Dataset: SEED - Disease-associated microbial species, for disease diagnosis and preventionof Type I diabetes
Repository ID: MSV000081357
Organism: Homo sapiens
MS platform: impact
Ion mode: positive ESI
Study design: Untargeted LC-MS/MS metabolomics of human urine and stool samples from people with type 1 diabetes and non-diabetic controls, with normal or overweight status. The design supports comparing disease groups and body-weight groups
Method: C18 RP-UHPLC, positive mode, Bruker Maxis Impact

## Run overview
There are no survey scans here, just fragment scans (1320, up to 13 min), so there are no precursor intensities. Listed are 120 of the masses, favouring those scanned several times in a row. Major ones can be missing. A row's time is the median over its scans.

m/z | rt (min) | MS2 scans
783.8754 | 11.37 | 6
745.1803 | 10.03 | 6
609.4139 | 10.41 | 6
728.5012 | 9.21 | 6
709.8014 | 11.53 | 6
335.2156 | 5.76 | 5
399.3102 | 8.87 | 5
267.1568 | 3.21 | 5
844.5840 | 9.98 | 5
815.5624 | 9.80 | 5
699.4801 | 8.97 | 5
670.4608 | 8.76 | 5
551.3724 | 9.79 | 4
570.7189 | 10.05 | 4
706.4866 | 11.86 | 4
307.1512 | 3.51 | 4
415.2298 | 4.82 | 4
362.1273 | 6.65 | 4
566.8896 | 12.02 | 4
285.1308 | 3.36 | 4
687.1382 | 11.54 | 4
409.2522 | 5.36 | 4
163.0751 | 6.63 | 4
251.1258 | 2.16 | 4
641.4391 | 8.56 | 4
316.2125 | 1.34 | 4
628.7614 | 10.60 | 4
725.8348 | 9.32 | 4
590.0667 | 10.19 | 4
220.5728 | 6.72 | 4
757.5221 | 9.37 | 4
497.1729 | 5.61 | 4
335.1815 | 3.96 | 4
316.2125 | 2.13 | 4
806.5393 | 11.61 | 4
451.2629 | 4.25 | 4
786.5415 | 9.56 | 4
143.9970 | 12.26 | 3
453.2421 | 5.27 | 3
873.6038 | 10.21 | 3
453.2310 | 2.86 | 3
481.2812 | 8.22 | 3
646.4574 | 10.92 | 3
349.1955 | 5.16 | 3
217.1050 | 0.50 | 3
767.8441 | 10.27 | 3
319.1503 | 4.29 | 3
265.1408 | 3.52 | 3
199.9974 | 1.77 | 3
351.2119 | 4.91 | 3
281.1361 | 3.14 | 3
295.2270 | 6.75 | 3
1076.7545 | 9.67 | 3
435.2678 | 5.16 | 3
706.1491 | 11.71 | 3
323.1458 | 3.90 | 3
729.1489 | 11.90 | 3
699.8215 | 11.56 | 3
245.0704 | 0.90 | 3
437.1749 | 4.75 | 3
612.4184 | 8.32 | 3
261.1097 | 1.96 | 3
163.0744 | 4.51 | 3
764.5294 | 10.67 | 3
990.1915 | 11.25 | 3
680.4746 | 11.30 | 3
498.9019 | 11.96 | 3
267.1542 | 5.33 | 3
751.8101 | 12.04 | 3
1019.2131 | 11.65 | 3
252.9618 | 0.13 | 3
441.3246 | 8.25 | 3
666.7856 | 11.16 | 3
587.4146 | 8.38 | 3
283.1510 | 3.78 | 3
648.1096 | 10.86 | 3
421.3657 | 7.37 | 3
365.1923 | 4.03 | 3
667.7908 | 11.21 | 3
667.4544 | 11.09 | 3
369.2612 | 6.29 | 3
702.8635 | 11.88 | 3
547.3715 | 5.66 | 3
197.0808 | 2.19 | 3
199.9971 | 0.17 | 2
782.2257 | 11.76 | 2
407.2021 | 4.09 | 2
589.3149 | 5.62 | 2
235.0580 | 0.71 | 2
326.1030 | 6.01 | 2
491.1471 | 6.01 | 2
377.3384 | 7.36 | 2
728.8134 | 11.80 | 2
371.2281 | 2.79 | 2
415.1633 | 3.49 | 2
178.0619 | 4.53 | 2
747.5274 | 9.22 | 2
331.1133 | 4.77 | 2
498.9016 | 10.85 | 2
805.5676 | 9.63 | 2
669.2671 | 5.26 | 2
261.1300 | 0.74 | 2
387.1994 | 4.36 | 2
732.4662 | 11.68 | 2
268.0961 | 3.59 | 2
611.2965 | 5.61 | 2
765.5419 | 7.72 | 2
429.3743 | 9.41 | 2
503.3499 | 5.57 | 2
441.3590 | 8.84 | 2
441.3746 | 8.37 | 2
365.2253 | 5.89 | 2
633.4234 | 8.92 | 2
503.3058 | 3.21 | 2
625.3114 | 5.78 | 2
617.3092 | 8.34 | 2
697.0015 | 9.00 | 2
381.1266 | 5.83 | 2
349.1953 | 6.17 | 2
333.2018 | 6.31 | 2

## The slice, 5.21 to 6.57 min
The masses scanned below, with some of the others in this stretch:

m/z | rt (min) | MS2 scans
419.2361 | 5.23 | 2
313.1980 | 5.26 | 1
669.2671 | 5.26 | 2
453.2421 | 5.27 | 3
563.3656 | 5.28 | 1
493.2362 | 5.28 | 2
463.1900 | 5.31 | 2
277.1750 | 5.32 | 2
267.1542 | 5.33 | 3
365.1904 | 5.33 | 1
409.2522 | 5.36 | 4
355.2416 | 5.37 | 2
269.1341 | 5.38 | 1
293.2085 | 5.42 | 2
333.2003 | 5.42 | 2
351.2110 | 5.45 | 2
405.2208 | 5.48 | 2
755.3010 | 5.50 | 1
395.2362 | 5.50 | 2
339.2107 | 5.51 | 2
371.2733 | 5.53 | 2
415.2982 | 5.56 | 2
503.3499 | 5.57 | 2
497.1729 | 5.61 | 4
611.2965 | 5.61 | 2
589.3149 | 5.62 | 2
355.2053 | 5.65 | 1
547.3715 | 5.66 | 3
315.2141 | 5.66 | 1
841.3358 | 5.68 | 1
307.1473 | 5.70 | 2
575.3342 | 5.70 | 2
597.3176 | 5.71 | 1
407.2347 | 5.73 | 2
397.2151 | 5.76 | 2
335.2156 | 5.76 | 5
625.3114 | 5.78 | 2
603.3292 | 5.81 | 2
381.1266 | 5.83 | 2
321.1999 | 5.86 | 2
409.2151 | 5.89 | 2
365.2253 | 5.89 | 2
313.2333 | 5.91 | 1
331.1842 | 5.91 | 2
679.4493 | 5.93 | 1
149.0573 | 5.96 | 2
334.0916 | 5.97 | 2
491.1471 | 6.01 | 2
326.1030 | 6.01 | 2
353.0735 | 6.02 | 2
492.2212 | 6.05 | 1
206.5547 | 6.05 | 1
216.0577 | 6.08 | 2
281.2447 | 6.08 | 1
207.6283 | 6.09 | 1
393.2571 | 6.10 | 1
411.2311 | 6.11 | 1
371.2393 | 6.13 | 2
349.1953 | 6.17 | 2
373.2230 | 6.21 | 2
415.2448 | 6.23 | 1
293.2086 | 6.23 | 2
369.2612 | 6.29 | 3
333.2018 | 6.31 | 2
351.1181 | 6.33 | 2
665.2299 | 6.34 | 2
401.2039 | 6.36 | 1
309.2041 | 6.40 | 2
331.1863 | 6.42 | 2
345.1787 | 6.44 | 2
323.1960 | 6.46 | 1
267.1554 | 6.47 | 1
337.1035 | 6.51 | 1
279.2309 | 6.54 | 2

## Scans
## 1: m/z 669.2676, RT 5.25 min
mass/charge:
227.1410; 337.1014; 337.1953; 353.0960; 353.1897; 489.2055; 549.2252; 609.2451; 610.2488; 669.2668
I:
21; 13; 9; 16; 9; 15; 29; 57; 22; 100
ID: Tentative composition C30H46NaO15+. A better scan would help confirm this. (p = 0.65).
Peak assignments: 669.2668: C30H46NaO15+ precursor; 549.2252: C26H38NaO11+; 489.2055: C24H34NaO9+

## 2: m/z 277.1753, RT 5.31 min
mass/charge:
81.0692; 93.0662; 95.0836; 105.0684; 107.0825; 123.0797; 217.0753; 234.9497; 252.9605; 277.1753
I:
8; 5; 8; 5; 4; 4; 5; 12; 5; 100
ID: Tentative composition C15H26NaO3+. A better scan would help confirm this.

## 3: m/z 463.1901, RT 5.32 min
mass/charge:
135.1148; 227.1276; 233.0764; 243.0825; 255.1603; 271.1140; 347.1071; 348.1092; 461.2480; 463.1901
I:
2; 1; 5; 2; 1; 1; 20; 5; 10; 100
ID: Tentative composition C22H32NaO9+. A better scan would help confirm this. (p = 0.76).
Peak assignments: 463.1901: C22H32NaO9+ precursor; 347.1071: C16H20NaO7+; 271.1140: C11H20NaO6+; 255.1603: C14H23O4+; 233.0764: C11H14NaO4+

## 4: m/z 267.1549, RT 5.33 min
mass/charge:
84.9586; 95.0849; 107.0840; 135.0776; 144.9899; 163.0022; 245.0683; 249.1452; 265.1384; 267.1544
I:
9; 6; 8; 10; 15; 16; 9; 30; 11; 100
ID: The ion is C13H24NaO4+. A better scan would help confirm this.

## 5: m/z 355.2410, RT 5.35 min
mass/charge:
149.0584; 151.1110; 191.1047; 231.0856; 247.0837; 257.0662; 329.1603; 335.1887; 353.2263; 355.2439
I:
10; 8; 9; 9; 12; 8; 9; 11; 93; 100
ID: No formula scored well. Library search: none.

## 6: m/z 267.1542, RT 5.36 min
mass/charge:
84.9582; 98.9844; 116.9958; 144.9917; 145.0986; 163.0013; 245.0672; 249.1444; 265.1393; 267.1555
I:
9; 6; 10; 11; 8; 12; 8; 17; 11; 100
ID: Tentative composition C13H24NaO4+. A better scan would help confirm this. (p = 0.80).
Structure candidates for C13H24O4 [M+Na]+, most likely first: 0.16 Brassylic acid, O=C(O)CCCCCCCCCCCC(=O)O; 0.03 7-Megastigmene-3,5,6,9-tetraol, CC(O)C=CC1(O)C(C)(C)CC(O)CC1(C)O; 0.81 something else
Peak assignments: 267.1555: C13H24NaO4+ precursor; 249.1444: C13H22NaO3+

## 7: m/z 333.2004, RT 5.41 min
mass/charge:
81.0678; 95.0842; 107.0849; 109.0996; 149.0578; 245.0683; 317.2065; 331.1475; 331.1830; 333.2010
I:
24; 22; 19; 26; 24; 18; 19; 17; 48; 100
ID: Tentative composition C18H30NaO4+. Another ion of the same compound would help confirm this. (p = 0.73).
Peak assignments: 333.2010: C18H30NaO4+ precursor; 149.0578: C7H10NaO2+

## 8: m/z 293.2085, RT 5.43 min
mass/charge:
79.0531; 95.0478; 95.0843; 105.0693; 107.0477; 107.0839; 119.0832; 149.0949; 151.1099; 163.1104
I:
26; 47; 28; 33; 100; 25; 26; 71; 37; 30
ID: The ion is C18H29O3+. A better scan would help confirm this. (p = 0.92).
Peak assignments: 163.1104: C11H15O+; 149.0949: C10H13O+; 107.0839: C8H11+; 107.0477: C7H7O+; 105.0693: C8H9+; 95.0843: C7H11+; 95.0478: C6H7O+; 79.0531: C6H7+

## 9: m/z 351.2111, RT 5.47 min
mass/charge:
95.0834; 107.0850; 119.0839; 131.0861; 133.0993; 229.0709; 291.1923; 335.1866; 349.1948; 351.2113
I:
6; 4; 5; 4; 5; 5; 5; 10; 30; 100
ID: Precursor loses C2H4O2 to 291.1923. Ranked ion formulas (unconfirmed): C18H32NaO5+, score 0.10. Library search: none.

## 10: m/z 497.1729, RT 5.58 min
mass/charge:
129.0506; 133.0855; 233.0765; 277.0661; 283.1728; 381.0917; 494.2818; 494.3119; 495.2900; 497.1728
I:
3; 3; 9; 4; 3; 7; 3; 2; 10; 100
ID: C25H30NaO9+; most likely C25H30O9 as [M+Na]+. No structure assigned. (p = 0.85). Likely class: Benzene and substituted derivatives. A better scan would help confirm this.
Peak assignments: 381.0917: C19H18NaO7+; 277.0661: C12H14NaO6+; 233.0765: C11H14NaO4+; 133.0855: C6H13O3+; 129.0506: C4H10NaO3+

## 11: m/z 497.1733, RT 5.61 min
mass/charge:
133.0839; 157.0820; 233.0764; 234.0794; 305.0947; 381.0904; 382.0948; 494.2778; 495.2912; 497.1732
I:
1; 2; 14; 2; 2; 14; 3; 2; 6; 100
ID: C25H30NaO9+; most likely C25H30O9 as [M+Na]+. No structure assigned. (p = 0.87). Likely class: Benzene and substituted derivatives.
Peak assignments: 497.1732: C25H30NaO9+ precursor; 381.0904: C19H18NaO7+; 233.0764: C11H14NaO4+; 157.0820: C6H14NaO3+

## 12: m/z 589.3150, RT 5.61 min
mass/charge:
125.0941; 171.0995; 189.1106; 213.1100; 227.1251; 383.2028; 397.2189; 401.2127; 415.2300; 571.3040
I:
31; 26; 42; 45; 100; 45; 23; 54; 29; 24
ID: Tentative composition C29H49O12+. Another ion of the same compound would help confirm this. (p = 0.70).
Peak assignments: 415.2300: C21H35O8+; 401.2127: C20H33O8+; 397.2189: C21H33O7+; 383.2028: C20H31O7+; 213.1100: C11H17O4+; 189.1106: C9H17O4+

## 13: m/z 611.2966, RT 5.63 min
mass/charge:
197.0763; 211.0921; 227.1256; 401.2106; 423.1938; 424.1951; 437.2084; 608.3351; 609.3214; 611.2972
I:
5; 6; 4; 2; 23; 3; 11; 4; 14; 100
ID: The ion is C29H48NaO12+.

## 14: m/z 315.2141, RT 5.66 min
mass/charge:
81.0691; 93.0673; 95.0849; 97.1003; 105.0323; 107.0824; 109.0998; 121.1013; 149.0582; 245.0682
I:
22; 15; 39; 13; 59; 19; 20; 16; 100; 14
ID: Small ions: 97.1003 C7H13+. No formula scored well. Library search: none.

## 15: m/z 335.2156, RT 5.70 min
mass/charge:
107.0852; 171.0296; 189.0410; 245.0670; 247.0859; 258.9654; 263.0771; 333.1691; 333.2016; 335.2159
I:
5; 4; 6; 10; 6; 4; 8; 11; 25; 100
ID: No formula scored well. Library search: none.

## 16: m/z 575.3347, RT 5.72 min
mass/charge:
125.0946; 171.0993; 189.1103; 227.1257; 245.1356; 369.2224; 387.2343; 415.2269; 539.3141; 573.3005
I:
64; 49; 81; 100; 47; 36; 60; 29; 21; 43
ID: Precursor loses 2 H2O to 539.3141. No formula scored well. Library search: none.

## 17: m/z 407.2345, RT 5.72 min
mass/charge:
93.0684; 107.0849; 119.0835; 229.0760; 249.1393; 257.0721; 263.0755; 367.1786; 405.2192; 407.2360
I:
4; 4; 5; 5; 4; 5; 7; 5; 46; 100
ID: Ranked ion formulas (unconfirmed): C25H31N2O3+, score 0.32. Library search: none.

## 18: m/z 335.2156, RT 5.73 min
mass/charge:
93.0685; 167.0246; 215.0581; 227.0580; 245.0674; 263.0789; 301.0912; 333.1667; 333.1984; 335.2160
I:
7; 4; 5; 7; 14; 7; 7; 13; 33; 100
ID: Tentative composition C20H29O4+. The selected precursor is its M+2 isotope peak.

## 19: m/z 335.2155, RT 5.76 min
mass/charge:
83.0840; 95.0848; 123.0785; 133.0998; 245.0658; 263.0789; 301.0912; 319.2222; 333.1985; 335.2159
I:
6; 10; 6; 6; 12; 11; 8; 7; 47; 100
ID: Small ions: 83.0840 C6H11+. No formula scored well. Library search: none.

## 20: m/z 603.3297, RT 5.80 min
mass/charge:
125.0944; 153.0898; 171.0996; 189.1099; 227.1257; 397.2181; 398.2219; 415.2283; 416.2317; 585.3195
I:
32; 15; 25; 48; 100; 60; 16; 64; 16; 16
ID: Precursor loses H2O to 585.3195. No formula scored well. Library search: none.

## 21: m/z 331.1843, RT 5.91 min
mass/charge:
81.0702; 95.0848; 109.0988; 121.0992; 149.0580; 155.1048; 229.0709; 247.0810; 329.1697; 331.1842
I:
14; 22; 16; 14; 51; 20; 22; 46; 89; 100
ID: Tentative composition C18H28NaO4+. A better scan would help confirm this.

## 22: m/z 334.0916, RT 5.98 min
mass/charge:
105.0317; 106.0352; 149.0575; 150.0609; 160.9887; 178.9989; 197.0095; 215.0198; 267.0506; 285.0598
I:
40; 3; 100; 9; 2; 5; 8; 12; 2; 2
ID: No formula scored well. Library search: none.

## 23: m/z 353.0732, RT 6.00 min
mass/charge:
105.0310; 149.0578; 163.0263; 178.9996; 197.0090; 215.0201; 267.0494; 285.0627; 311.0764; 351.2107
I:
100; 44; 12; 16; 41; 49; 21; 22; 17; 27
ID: Ranked ion formulas (unconfirmed): C13H13N4O8+, score 0.19. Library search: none.

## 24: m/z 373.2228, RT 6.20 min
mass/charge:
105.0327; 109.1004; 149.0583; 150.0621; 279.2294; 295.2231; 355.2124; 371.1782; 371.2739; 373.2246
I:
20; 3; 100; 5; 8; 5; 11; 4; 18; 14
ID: Precursor loses H2O to 355.2124. Ranked ion formulas (unconfirmed): C20H29N4O3+, score 0.14. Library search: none.

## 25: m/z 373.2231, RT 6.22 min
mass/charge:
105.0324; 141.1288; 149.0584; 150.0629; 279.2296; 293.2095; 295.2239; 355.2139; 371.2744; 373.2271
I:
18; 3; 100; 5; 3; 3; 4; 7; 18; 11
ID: Ranked ion formulas (unconfirmed): C20H29N4O3+, score 0.10. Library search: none.

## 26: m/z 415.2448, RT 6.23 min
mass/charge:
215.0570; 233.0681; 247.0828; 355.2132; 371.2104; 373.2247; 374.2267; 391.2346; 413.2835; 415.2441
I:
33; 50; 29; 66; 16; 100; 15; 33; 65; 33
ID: No formula scored well. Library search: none.

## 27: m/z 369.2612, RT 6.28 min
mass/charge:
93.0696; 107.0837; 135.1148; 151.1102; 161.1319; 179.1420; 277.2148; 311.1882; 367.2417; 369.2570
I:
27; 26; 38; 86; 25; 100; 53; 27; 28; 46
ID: Tentatively the lipid MG 18:3;O (C21H36O5, [M+H]+). (p = 0.67).
Peak assignments: 311.1882: C17H27O5+; 277.2148: C18H29O2+; 179.1420: C12H19O+; 161.1319: C12H17+; 151.1102: C10H15O+; 107.0837: C8H11+; 93.0696: C7H9+

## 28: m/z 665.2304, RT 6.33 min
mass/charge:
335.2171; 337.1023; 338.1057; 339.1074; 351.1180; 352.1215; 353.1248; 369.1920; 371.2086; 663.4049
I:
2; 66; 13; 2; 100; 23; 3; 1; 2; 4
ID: Ranked ion formulas (unconfirmed): C28H41O18+, score 0.44. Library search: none.

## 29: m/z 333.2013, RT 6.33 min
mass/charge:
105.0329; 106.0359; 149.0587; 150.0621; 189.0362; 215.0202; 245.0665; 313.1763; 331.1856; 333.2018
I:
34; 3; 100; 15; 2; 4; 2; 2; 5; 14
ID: Tentative composition C20H27O4+. The selected precursor is its M+2 isotope peak. (p = 0.53)

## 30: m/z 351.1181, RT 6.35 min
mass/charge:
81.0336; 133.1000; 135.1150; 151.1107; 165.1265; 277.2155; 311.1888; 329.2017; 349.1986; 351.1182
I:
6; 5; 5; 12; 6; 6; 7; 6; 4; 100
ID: The ion is C19H20NaO5+. Another ion of the same compound would help confirm this.

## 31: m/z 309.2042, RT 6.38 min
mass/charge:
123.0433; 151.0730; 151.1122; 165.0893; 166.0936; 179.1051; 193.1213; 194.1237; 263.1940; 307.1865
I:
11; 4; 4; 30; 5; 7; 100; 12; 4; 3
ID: C18H29O4+; most likely C18H28O4 as [M+H]+. No structure assigned. (p = 0.77).
Peak assignments: 193.1213: C12H17O2+; 179.1051: C11H15O2+; 165.0893: C10H13O2+; 123.0433: C7H7O2+

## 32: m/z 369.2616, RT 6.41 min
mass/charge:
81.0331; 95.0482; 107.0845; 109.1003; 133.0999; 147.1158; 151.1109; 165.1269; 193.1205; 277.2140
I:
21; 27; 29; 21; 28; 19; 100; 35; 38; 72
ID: Probably MG 18:3;O, C21H36O5, as [M+H]+. (p = 0.72).
Peak assignments: 277.2140: C18H29O2+; 193.1205: C12H17O2+; 165.1269: C11H17O+; 151.1109: C10H15O+; 147.1158: C11H15+; 133.0999: C10H13+; 109.1003: C8H13+; 107.0845: C8H11+; 95.0482: C6H7O+; 81.0331: C5H5O+

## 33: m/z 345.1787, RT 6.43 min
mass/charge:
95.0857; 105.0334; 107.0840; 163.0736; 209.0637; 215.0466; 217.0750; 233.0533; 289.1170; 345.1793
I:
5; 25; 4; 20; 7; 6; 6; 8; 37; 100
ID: C15H31NaO5P+; most likely C15H31O5P as [M+Na]+. No structure assigned. (p = 0.73). Likely class: Organic phosphonic acids and derivatives. A better scan would help confirm this.
Structure candidates for C15H31O5P [M+Na]+, most likely first: 0.33 butyl 3-dibutoxyphosphorylpropanoate, CCCCOC(=O)CCP(=O)(OCCCC)OCCCC; 0.05 butyl 2-dibutoxyphosphorylpropanoate, CCCCOC(=O)C(C)P(=O)(OCCCC)OCCCC; 0.62 something else
Peak assignments: 345.1793: C15H31NaO5P+ precursor; 289.1170: C11H23NaO5P+; 233.0533: C7H15NaO5P+; 215.0466: C7H13NaO4P+; 105.0334: C7H5O+; 95.0857: C7H11+

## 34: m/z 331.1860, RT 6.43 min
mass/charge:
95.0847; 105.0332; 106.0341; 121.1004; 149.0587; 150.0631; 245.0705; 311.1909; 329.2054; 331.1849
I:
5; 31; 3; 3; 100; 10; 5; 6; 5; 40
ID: Elutes with scan 31, and the two masses fit one molecule, C18H28O4, as [M+H]+ there and [M+Na]+ here. [M+Na]+ of C18H28O4; best candidate, uncertain: 2-(2-heptoxyethoxy)ethyl benzoate, CCCCCCCOCCOCCOC(=O)c1ccccc1. (p = 0.55).
Structure candidates for C18H28O4 [M+Na]+, most likely first: 0.55 2-(2-heptoxyethoxy)ethyl benzoate, CCCCCCCOCCOCCOC(=O)c1ccccc1; 0.45 something else
Peak assignments: 331.1849: C18H28NaO4+ precursor; 105.0332: C7H5O+

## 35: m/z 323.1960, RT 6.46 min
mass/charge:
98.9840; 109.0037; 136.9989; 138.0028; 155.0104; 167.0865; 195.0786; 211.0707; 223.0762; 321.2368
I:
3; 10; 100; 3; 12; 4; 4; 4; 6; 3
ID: Comes out with scan 33, and the two masses fit one molecule, C15H31O5P, as [M+Na]+ there and [M+H]+ here. [M+H]+ of C15H31O5P; best candidate, uncertain: butyl 3-dibutoxyphosphorylpropanoate, CCCCOC(=O)CCP(=O)(OCCCC)OCCCC. (p = 0.70). Likely class: Organic phosphonic acids and derivatives.
Structure candidates for C15H31O5P [M+H]+, most likely first: 0.70 butyl 3-dibutoxyphosphorylpropanoate, CCCCOC(=O)CCP(=O)(OCCCC)OCCCC; 0.30 something else
Peak assignments: 155.0104: C3H8O5P+; 136.9989: C3H6O4P+; 109.0037: C2H6O3P+

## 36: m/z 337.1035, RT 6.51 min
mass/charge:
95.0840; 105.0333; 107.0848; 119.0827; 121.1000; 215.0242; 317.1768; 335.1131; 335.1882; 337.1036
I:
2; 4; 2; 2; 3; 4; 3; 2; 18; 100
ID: Tentative composition C18H18NaO5+. Another ion of the same compound would help confirm this.

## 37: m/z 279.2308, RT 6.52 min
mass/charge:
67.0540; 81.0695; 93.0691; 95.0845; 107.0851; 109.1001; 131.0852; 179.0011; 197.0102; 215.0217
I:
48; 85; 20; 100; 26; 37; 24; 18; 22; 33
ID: Probably FA 18:3, C18H30O2, as [M+H]+. (p = 0.79).
Peak assignments: 131.0852: C10H11+; 109.1001: C8H13+; 107.0851: C8H11+; 95.0845: C7H11+; 93.0691: C7H9+; 81.0695: C6H9+; 67.0540: C5H7+

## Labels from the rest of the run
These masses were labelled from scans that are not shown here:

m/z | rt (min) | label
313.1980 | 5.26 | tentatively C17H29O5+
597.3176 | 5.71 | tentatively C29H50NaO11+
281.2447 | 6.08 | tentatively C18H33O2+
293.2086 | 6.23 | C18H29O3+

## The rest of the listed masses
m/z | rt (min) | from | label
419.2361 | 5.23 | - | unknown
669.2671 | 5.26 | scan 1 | tentatively C30H46NaO15+
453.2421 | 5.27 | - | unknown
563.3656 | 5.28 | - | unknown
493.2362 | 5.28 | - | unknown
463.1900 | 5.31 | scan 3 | tentatively C22H32NaO9+
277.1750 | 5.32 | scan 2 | tentatively C15H26NaO3+
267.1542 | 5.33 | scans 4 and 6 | probably C13H24NaO4+
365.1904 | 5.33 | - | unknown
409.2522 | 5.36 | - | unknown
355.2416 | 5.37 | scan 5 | unknown
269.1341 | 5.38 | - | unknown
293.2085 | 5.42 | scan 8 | probably C18H29O3+
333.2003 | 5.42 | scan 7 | tentatively C18H30NaO4+
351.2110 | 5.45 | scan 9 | unknown
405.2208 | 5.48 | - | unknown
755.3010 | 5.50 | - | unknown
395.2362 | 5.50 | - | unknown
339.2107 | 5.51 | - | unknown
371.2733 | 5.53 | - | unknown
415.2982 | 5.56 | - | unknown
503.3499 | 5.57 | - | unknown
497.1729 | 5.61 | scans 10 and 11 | probably C25H30O9 [M+Na]+
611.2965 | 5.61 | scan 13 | probably C29H48NaO12+
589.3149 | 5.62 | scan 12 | tentatively C29H49O12+
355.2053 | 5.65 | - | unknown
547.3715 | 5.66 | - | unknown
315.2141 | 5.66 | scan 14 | unknown
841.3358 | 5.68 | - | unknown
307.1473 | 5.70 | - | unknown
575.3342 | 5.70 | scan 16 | unknown
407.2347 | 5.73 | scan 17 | unknown
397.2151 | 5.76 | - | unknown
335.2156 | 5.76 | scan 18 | perhaps an isotope peak of C20H29O4+
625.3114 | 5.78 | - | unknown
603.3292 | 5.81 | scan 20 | unknown
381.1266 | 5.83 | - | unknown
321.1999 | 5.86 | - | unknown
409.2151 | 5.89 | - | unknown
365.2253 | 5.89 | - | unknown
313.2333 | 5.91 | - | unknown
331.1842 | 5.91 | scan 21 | tentatively C18H28NaO4+
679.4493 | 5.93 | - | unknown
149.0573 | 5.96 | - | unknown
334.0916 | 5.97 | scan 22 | unknown
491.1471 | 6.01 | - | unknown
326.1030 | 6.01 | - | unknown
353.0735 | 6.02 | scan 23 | unknown
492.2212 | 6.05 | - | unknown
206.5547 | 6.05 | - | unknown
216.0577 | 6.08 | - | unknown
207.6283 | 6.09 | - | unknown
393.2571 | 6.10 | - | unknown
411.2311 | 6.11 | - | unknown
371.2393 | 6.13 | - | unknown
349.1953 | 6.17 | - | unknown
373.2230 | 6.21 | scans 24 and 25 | unknown
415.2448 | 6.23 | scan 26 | unknown
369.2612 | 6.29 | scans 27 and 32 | likely MG 18:3;O, C21H36O5 [M+H]+
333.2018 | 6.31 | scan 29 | perhaps an isotope peak of C20H27O4+
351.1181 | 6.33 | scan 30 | probably C19H20NaO5+
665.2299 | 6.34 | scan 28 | unknown
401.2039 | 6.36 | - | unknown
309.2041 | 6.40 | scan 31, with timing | probably [M+H]+ of the molecule that gives 331.1863 (tentatively 2-(2-heptoxyethoxy)ethyl benzoate), usually a lab contaminant
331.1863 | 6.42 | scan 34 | tentatively 2-(2-heptoxyethoxy)ethyl benzoate, C18H28O4 [M+Na]+, usually a lab contaminant
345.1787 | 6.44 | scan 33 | probably C15H31O5P [M+Na]+
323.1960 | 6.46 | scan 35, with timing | tentatively butyl 3-dibutoxyphosphorylpropanoate, C15H31O5P [M+H]+, usually a lab contaminant, though it may just be [M+2Na-H]+ of the molecule that gives 279.2309 (likely FA 18:3)
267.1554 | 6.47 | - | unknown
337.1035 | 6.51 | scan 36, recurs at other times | tentatively C18H18NaO5+ (perhaps background, or a peak's tail)
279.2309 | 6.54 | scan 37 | likely FA 18:3, C18H30O2 [M+H]+

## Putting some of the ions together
- At 6.42 min, 2 masses probably come from one molecule, tentatively 2-(2-heptoxyethoxy)ethyl benzoate (C18H28O4), usually a lab contaminant: 331.1863 [M+Na]+ and 309.2041 [M+H]+.